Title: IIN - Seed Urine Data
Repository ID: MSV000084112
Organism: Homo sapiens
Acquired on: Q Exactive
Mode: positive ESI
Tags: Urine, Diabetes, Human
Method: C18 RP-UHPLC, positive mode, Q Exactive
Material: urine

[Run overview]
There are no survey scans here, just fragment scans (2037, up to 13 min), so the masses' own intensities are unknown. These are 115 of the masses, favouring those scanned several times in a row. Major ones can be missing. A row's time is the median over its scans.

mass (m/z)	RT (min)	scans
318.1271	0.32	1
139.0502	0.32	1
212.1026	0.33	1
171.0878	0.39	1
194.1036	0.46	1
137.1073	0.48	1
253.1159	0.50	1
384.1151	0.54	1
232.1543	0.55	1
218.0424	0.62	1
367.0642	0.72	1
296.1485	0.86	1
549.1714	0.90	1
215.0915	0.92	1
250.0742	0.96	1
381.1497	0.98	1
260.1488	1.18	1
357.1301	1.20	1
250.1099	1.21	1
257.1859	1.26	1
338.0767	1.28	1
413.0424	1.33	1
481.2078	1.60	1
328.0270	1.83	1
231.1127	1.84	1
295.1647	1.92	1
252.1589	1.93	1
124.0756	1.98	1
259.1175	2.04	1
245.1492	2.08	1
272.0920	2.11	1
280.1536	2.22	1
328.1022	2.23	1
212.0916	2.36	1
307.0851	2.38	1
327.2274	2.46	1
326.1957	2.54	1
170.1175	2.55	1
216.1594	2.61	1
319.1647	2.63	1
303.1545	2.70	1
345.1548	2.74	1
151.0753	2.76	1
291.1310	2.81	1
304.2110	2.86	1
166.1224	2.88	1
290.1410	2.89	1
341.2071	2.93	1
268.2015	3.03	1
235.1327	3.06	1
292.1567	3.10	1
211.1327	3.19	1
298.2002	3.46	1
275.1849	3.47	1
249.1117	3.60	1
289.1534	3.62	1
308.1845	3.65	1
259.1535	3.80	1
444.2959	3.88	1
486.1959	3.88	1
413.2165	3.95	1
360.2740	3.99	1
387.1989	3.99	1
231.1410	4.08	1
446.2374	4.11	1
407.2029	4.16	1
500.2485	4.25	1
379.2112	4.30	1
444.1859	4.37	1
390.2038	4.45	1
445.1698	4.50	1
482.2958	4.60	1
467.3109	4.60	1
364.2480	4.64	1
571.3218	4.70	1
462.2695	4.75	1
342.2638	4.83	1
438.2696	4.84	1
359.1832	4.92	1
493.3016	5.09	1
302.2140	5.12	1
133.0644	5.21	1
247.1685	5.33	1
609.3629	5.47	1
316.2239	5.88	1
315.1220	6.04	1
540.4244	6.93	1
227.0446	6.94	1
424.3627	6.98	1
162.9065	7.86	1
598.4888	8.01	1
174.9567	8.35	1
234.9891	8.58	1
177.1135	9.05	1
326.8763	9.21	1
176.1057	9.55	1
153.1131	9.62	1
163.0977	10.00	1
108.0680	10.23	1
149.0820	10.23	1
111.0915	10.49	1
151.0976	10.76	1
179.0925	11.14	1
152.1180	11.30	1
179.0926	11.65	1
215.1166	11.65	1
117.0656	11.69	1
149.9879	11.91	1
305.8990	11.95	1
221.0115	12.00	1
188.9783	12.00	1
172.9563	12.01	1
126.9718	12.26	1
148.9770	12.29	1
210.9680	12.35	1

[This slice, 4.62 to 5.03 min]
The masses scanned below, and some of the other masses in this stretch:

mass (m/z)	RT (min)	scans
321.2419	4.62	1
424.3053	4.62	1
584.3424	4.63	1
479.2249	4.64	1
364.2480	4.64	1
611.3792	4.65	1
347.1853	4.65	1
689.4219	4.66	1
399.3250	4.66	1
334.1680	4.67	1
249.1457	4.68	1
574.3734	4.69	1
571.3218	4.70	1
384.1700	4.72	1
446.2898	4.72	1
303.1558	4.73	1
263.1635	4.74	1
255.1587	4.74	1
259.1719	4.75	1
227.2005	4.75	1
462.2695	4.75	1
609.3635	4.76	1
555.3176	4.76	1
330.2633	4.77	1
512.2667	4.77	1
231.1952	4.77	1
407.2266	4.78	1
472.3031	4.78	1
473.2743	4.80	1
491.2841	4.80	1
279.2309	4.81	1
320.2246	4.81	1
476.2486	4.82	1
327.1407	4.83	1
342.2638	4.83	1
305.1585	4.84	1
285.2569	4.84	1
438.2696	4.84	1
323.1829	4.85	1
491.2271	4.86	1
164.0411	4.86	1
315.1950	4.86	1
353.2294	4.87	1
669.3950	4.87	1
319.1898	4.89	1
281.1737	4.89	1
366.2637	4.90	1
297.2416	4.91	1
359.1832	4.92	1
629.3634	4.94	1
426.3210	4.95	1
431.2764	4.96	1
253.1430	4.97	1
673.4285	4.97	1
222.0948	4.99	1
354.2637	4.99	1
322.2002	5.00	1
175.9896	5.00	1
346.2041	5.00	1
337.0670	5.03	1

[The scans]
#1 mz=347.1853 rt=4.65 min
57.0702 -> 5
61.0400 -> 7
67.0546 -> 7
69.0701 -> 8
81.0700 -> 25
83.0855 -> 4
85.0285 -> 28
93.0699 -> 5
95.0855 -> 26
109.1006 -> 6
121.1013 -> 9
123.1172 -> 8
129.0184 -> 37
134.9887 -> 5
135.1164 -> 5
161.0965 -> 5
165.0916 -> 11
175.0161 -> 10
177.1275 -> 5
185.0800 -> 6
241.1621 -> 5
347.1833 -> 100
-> Ion formula probably C20H27O5+.
Annotated peaks:
57.0702: C4H9+
67.0546: C5H7+
69.0701: C5H9+
81.0700: C6H9+
83.0855: C6H11+
85.0285: C4H5O2+
93.0699: C7H9+
95.0855: C7H11+
109.1006: C8H13+
121.1013: C9H13+
123.1172: C9H15+
129.0184: C5H5O4+
135.1164: C10H15+
161.0965: C11H13O+
165.0916: C10H13O2+
177.1275: C12H17O+
185.0800: C9H13O4+
347.1833: C20H27O5+ (precursor)

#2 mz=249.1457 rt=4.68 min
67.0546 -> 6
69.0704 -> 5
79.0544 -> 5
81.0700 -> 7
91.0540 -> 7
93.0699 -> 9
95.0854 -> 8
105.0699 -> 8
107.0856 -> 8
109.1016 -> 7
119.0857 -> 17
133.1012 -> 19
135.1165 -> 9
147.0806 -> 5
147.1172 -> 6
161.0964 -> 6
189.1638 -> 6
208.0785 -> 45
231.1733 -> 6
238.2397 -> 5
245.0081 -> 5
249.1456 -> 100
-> By mass alone: 135.1165 C10H15+, 109.1016 C8H13+, 107.0856 C8H11+, 95.0854 C7H11+, 93.0699 C7H9+, 81.0700 C6H9+, 79.0544 C6H7+, 69.0704 C5H9+, 67.0546 C5H7+.

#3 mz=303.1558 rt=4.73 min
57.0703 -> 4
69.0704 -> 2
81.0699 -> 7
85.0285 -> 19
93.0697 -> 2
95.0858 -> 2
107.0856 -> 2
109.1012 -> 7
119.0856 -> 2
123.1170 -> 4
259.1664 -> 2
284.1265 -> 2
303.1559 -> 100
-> Ion formula probably C16H24NaO4+. This scan alone may not settle the call.
Annotated peaks:
57.0703: C4H9+
69.0704: C5H9+
81.0699: C6H9+
85.0285: C4H5O2+
93.0697: C7H9+
95.0858: C7H11+
107.0856: C8H11+
109.1012: C8H13+
119.0856: C9H11+
123.1170: C9H15+
259.1664: C15H24NaO2+
303.1559: C16H24NaO4+ (precursor)

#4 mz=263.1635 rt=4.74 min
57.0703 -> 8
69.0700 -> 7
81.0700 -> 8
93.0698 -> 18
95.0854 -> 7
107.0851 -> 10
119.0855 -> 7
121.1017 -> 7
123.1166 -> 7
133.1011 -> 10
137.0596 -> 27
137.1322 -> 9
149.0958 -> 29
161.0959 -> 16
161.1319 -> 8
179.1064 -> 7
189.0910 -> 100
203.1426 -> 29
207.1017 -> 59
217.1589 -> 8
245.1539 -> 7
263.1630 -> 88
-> The ion is C16H23O3+.
Annotated peaks:
57.0703: C4H9+
69.0700: C5H9+
81.0700: C6H9+
93.0698: C7H9+
95.0854: C7H11+
107.0851: C8H11+
119.0855: C9H11+
121.1017: C9H13+
123.1166: C9H15+
133.1011: C10H13+
137.0596: C8H9O2+
137.1322: C10H17+
149.0958: C10H13O+
161.0959: C11H13O+
161.1319: C12H17+
179.1064: C11H15O2+
189.0910: C12H13O2+
203.1426: C14H19O+
207.1017: C12H15O3+
217.1589: C15H21O+
245.1539: C16H21O2+
263.1630: C16H23O3+ (precursor)

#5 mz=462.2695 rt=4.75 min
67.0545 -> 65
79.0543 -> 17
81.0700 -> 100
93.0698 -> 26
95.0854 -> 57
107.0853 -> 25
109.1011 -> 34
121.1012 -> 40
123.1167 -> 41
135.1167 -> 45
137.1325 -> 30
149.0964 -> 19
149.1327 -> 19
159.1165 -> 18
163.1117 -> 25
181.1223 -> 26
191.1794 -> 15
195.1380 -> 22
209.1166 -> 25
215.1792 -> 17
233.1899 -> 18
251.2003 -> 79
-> Ion C22H40NO9+, likely [M+NH4]+ of C22H36O9; structure open.
Annotated peaks:
67.0545: C5H7+
79.0543: C6H7+
81.0700: C6H9+
93.0698: C7H9+
95.0854: C7H11+
107.0853: C8H11+
109.1011: C8H13+
121.1012: C9H13+
123.1167: C9H15+
135.1167: C10H15+
137.1325: C10H17+
149.0964: C10H13O+
149.1327: C11H17+
159.1165: C12H15+
163.1117: C11H15O+
181.1223: C11H17O2+
191.1794: C14H23+
195.1380: C12H19O2+
209.1166: C12H17O3+
215.1792: C16H23+
233.1899: C16H25O+
251.2003: C16H27O2+

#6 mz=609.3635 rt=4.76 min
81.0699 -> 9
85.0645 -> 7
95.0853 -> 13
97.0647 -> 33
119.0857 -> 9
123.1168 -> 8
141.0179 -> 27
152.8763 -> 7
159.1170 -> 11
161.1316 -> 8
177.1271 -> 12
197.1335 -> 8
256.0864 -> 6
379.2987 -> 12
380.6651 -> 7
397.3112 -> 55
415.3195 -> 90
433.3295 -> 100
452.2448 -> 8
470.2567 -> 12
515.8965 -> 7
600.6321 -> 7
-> The ion is C33H53O10+. Likely class: Steroids and steroid derivatives.
Annotated peaks:
81.0699: C6H9+
85.0645: C5H9O+
95.0853: C7H11+
97.0647: C6H9O+
119.0857: C9H11+
123.1168: C9H15+
141.0179: C6H5O4+
159.1170: C12H15+
161.1316: C12H17+
177.1271: C12H17O+
379.2987: C27H39O+
397.3112: C27H41O2+
415.3195: C27H43O3+
433.3295: C27H45O4+

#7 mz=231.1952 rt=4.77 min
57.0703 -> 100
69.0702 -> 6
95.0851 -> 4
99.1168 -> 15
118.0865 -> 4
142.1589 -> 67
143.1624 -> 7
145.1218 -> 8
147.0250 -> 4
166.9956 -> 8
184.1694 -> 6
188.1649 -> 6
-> Ion C13H27O3+, likely [M+H]+ of C13H26O3; structure open. Likely class: Fatty Acyls.
Annotated peaks:
57.0703: C4H9+
69.0702: C5H9+
95.0851: C7H11+
99.1168: C7H15+
145.1218: C8H17O2+

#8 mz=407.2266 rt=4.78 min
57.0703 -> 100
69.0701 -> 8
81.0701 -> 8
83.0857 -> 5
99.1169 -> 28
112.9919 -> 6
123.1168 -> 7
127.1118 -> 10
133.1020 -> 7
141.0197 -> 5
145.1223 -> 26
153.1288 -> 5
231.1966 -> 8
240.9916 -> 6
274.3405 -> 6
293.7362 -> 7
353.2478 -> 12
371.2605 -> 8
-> Ion C19H35O9+, likely [M+H]+ of C19H34O9; structure open. Likely class: Fatty Acyls.
Annotated peaks:
57.0703: C4H9+
69.0701: C5H9+
81.0701: C6H9+
83.0857: C6H11+
99.1169: C7H15+
123.1168: C9H15+
127.1118: C8H15O+
133.1020: C10H13+
145.1223: C8H17O2+
Possible structures for C19H34O9 [M+H]+ (probability):
CCCCC(CC)C(=O)OCC(C)(C)COC1OC(C(=O)O)C(O)C(O)C1O (in silico) 0.11
other 0.89

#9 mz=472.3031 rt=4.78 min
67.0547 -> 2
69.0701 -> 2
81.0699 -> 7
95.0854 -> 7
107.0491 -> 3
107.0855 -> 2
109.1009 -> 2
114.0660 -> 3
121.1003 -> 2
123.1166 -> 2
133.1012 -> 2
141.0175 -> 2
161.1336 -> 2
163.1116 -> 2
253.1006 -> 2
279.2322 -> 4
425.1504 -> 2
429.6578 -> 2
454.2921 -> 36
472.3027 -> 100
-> Ion C26H43NNaO5+, likely [M+Na]+ of C26H43NO5; structure open.
Annotated peaks:
67.0547: C5H7+
69.0701: C5H9+
81.0699: C6H9+
95.0854: C7H11+
107.0491: C7H7O+
107.0855: C8H11+
109.1009: C8H13+
121.1003: C9H13+
123.1166: C9H15+
133.1012: C10H13+
141.0175: C6H5O4+
163.1116: C11H15O+
279.2322: C18H31O2+
454.2921: C26H41NNaO4+
472.3027: C26H43NNaO5+ (precursor)

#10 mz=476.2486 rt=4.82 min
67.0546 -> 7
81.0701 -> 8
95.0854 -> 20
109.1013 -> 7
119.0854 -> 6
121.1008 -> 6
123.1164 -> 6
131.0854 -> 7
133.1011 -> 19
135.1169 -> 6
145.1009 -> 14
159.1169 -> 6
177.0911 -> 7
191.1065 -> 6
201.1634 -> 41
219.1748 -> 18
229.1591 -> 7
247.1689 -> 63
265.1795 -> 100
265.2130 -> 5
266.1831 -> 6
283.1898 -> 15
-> Ion C22H38NO10+, likely [M+NH4]+ of C22H34O10; structure open.
Annotated peaks:
67.0546: C5H7+
81.0701: C6H9+
95.0854: C7H11+
109.1013: C8H13+
119.0854: C9H11+
121.1008: C9H13+
123.1164: C9H15+
131.0854: C10H11+
133.1011: C10H13+
135.1169: C10H15+
145.1009: C11H13+
159.1169: C12H15+
177.0911: C11H13O2+
191.1065: C12H15O2+
201.1634: C15H21+
219.1748: C15H23O+
229.1591: C16H21O+
247.1689: C16H23O2+
265.1795: C16H25O3+
283.1898: C16H27O4+

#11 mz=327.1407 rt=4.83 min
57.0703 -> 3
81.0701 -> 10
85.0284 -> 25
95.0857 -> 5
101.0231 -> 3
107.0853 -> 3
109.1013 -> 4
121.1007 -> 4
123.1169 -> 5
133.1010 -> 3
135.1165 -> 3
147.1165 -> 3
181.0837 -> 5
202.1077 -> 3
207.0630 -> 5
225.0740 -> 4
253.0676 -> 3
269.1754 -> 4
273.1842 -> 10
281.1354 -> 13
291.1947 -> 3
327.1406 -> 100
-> Ion C14H24NaO7+, likely [M+Na]+ of C14H24O7; structure open. Likely class: Carboxylic acids and derivatives.
Annotated peaks:
57.0703: C4H9+
81.0701: C6H9+
85.0284: C4H5O2+
95.0857: C7H11+
101.0231: C4H5O3+
107.0853: C8H11+
109.1013: C8H13+
121.1007: C9H13+
123.1169: C9H15+
133.1010: C10H13+
135.1165: C10H15+
147.1165: C11H15+
181.0837: C8H14NaO3+
207.0630: C9H12NaO4+
225.0740: C9H14NaO5+
253.0676: C10H14NaO6+
281.1354: C13H22NaO5+
327.1406: C14H24NaO7+ (precursor)
Possible structures for C14H24O7 [M+Na]+ (probability):
1,3-Dibutyl citrate, CCCCOC(=O)CC(O)(CC(=O)OCCCC)C(=O)O 0.14
CC(C)COC(=O)CC(O)(CC(=O)OCC(C)C)C(=O)O 0.04
other 0.82

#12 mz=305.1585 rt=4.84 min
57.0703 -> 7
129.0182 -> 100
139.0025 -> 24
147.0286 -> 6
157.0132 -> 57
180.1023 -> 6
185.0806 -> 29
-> Appears at about the same time as scan 11, and together they fit one molecule, C14H24O7, as [M+Na]+ there and [M+H]+ here. Tentatively 5-butoxy-3-butoxycarbonyl-3-hydroxy-5-oxopentanoic acid, CCCCOC(=O)CC(O)(CC(=O)O)C(=O)OCCCC or a related isomer (C14H24O7, [M+H]+). Likely class: Carboxylic acids and derivatives.
Annotated peaks:
57.0703: C4H9+
129.0182: C5H5O4+
147.0286: C5H7O5+
157.0132: C6H5O5+
185.0806: C9H13O4+
Possible structures for C14H24O7 [M+H]+ (probability):
5-butoxy-3-butoxycarbonyl-3-hydroxy-5-oxopentanoic acid, CCCCOC(=O)CC(O)(CC(=O)O)C(=O)OCCCC 0.36
1,3-Dibutyl citrate, CCCCOC(=O)CC(O)(CC(=O)OCCCC)C(=O)O 0.22
CCCCOC(=O)CC(O)(CC(=O)OCC)C(=O)OCC 0.03
other 0.39

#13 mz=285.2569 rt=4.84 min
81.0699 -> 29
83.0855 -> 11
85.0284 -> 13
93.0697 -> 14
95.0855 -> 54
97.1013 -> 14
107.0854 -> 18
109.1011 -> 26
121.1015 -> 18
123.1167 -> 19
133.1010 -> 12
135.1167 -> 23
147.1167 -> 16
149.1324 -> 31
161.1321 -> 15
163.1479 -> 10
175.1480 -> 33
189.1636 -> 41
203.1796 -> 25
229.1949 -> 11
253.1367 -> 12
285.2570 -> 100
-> The ion is C21H33+.
Annotated peaks:
81.0699: C6H9+
83.0855: C6H11+
93.0697: C7H9+
95.0855: C7H11+
97.1013: C7H13+
107.0854: C8H11+
109.1011: C8H13+
121.1015: C9H13+
123.1167: C9H15+
133.1010: C10H13+
135.1167: C10H15+
147.1167: C11H15+
149.1324: C11H17+
161.1321: C12H17+
163.1479: C12H19+
175.1480: C13H19+
189.1636: C14H21+
203.1796: C15H23+
229.1949: C17H25+
285.2570: C21H33+ (precursor)

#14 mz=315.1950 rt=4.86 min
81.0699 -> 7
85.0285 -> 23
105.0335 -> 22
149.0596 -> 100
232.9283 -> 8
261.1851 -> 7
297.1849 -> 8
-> The ion is C20H27O3+.
Annotated peaks:
81.0699: C6H9+
85.0285: C4H5O2+
105.0335: C7H5O+
149.0596: C9H9O2+
261.1851: C17H25O2+
297.1849: C20H25O2+

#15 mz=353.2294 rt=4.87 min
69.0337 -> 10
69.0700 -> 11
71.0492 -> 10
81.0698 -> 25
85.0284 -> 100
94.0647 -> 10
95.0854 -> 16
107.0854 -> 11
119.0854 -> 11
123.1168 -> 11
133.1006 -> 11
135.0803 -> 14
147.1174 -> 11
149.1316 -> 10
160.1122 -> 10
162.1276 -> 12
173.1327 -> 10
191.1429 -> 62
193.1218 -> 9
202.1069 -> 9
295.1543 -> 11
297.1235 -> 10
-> Ion formula probably C18H34NaO5+. This ion alone may not settle the call.
Annotated peaks:
69.0337: C4H5O+
69.0700: C5H9+
71.0492: C4H7O+
81.0698: C6H9+
85.0284: C4H5O2+
95.0854: C7H11+
107.0854: C8H11+
119.0854: C9H11+
123.1168: C9H15+
133.1006: C10H13+
135.0803: C9H11O+
147.1174: C11H15+
149.1316: C11H17+
173.1327: C13H17+
191.1429: C13H19O+
193.1218: C12H17O2+

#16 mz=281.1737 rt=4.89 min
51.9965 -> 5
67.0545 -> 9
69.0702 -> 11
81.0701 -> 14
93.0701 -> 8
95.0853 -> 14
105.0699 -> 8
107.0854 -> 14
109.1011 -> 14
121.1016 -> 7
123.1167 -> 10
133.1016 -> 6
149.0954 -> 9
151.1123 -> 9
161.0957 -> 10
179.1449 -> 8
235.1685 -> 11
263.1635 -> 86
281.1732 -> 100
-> The ion is C16H25O4+. Likely class: Prenol lipids.
Annotated peaks:
67.0545: C5H7+
69.0702: C5H9+
81.0701: C6H9+
93.0701: C7H9+
95.0853: C7H11+
105.0699: C8H9+
107.0854: C8H11+
109.1011: C8H13+
121.1016: C9H13+
123.1167: C9H15+
133.1016: C10H13+
149.0954: C10H13O+
151.1123: C10H15O+
161.0957: C11H13O+
235.1685: C15H23O2+
263.1635: C16H23O3+
281.1732: C16H25O4+ (precursor)
Possible structures for C16H24O4 [M+H]+ (probability):
CC1CCCC=CC2CC(O)CC2C(O)C=CC(=O)O1 0.41
2,5-dihydroxy-3,6-dipentylcyclohexa-2,5-diene-1,4-dione, CCCCCC1=C(O)C(=O)C(CCCCC)=C(O)C1=O 0.04
other 0.55

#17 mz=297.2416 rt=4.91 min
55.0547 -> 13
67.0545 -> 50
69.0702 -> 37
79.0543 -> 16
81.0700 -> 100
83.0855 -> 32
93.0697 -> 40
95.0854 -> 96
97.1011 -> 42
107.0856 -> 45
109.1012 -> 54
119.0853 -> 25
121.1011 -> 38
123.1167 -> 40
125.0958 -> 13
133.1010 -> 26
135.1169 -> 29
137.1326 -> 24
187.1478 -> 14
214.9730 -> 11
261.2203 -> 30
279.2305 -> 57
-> The ion is C18H33O3+.
Annotated peaks:
55.0547: C4H7+
67.0545: C5H7+
69.0702: C5H9+
79.0543: C6H7+
81.0700: C6H9+
83.0855: C6H11+
93.0697: C7H9+
95.0854: C7H11+
97.1011: C7H13+
107.0856: C8H11+
109.1012: C8H13+
119.0853: C9H11+
121.1011: C9H13+
123.1167: C9H15+
125.0958: C8H13O+
133.1010: C10H13+
135.1169: C10H15+
137.1326: C10H17+
261.2203: C18H29O+
279.2305: C18H31O2+

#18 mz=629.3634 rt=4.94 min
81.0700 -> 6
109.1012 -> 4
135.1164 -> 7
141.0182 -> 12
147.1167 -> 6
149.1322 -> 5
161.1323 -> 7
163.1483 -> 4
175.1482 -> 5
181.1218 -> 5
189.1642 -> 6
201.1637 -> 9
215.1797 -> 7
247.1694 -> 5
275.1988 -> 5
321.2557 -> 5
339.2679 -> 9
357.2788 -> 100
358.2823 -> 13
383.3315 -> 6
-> By mass alone: 161.1323 C12H17+, 147.1167 C11H15+, 135.1164 C10H15+, 81.0700 C6H9+. Candidate ion formulas, none certain: C31H53N2O11+ 0.26.

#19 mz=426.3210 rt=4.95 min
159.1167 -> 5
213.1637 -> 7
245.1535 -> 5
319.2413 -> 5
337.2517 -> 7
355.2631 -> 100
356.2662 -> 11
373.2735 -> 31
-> [M+NH4]+, C24H40O5, CC(CCC(=O)O)C1CCC2C3C(O)CC4CC(O)CCC4(C)C3CC(O)C12C, cholic acid [level 2]. Class: Steroids and steroid derivatives.
Annotated peaks:
159.1167: C12H15+
213.1637: C16H21+
337.2517: C24H33O+
355.2631: C24H35O2+
373.2735: C24H37O3+

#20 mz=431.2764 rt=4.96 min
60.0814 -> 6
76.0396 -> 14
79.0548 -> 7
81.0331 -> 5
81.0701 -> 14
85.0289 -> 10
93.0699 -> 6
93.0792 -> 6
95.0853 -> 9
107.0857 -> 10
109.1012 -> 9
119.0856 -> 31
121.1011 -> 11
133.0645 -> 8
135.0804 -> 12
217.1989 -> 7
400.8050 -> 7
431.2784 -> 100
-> Comes out with scan 19, and together they fit one molecule, C24H40O5, as [M+NH4]+ there and [M+Na]+ here. So this ion is probably C24H40NaO5+.
Annotated peaks:
79.0548: C6H7+
81.0331: C5H5O+
81.0701: C6H9+
85.0289: C4H5O2+
93.0699: C7H9+
95.0853: C7H11+
107.0857: C8H11+
109.1012: C8H13+
119.0856: C9H11+
121.1011: C9H13+
133.0645: C9H9O+
135.0804: C9H11O+
431.2784: C24H40NaO5+ (precursor)

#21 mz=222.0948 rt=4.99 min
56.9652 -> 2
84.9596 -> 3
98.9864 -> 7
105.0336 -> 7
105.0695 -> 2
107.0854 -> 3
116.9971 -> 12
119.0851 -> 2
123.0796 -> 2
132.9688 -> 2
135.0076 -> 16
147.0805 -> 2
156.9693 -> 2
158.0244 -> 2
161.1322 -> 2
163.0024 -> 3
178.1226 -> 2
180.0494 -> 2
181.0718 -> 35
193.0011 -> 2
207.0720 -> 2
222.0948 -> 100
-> By mass alone: 107.0854 C8H11+.

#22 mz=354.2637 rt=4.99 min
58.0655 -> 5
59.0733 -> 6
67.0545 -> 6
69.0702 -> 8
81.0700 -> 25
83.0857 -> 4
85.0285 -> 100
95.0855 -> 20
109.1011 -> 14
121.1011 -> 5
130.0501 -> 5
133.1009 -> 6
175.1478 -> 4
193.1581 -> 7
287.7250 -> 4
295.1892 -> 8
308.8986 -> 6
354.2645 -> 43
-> The ion is C20H36NO4+. Likely class: Fatty Acyls.
Annotated peaks:
58.0655: C3H8N+
67.0545: C5H7+
69.0702: C5H9+
81.0700: C6H9+
83.0857: C6H11+
85.0285: C4H5O2+
95.0855: C7H11+
109.1011: C8H13+
121.1011: C9H13+
130.0501: C5H8NO3+
133.1009: C10H13+
175.1478: C13H19+
193.1581: C13H21O+
295.1892: C17H27O4+
354.2645: C20H36NO4+ (precursor)

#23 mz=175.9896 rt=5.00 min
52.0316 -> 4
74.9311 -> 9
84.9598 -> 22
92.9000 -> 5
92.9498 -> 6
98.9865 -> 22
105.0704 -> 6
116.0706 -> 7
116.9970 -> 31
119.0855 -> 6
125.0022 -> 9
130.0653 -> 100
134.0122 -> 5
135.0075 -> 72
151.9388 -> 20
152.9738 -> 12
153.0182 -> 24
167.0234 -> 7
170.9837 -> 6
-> No annotation.

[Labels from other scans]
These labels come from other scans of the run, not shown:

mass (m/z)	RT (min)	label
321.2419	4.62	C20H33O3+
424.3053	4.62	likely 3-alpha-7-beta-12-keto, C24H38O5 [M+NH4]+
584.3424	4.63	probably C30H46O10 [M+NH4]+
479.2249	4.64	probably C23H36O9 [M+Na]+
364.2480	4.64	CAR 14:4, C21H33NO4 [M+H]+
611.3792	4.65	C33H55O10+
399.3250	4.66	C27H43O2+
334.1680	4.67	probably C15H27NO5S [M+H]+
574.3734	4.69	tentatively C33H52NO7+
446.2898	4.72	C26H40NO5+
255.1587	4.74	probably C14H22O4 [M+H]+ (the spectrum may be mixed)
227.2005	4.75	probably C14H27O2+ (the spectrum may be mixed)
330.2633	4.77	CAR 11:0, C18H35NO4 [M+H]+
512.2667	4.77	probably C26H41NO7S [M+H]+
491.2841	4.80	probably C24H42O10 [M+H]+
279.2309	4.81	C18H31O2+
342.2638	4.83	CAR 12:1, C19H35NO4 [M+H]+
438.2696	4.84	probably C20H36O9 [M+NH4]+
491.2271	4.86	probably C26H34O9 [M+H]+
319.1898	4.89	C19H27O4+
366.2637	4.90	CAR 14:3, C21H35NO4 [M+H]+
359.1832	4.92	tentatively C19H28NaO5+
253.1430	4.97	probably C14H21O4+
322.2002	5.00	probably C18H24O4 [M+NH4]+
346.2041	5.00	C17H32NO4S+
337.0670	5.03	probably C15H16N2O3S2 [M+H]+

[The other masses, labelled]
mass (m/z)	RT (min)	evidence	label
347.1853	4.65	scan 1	tentatively C20H27O5+
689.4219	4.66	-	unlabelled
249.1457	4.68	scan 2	unlabelled
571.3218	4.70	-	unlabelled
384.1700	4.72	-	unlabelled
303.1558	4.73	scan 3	tentatively C16H24NaO4+
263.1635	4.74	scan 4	C16H23O3+
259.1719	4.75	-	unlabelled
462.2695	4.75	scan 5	probably C22H36O9 [M+NH4]+
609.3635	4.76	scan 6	C33H53O10+
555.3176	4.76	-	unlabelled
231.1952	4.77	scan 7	probably C13H26O3 [M+H]+
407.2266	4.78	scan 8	probably C19H34O9 [M+H]+
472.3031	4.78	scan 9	probably C26H43NO5 [M+Na]+
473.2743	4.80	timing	probably [M+H-H2O]+ of the molecule that gives 491.2841 (C24H42O10)
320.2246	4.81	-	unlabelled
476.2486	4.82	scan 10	probably C22H34O10 [M+NH4]+
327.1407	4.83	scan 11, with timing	probably [M+Na]+ of the molecule that gives 305.1585 (C14H24O7)
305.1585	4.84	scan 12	tentatively 5-butoxy-3-butoxycarbonyl-3-hydroxy-5-oxopentanoic acid or an isomer, C14H24O7 [M+H]+
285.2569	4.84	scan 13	C21H33+
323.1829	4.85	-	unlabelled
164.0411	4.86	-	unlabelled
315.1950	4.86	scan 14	C20H27O3+
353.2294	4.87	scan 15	tentatively C18H34NaO5+
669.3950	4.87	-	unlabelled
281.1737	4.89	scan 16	C16H25O4+
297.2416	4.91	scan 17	C18H33O3+
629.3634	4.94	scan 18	unlabelled
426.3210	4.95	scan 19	putatively cholic acid, C24H40O5 [M+NH4]+
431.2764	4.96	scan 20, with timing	probably [M+Na]+ of the molecule that gives 426.3210 (putatively cholic acid)
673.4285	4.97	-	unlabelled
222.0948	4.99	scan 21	unlabelled
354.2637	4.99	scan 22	C20H36NO4+
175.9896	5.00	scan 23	unlabelled

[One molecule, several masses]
- At 4.80 min, 2 masses probably come from one molecule, C24H42O10: 491.2841 [M+H]+ and 473.2743 [M+H-H2O]+.
- At 4.84 min, 2 masses probably come from one molecule, tentatively 5-butoxy-3-butoxycarbonyl-3-hydroxy-5-oxopentanoic acid or an isomer (C14H24O7): 305.1585 [M+H]+ and 327.1407 [M+Na]+.
- At 4.95 min, 2 masses probably come from one molecule, putatively cholic acid (C24H40O5): 426.3210 [M+NH4]+ and 431.2764 [M+Na]+.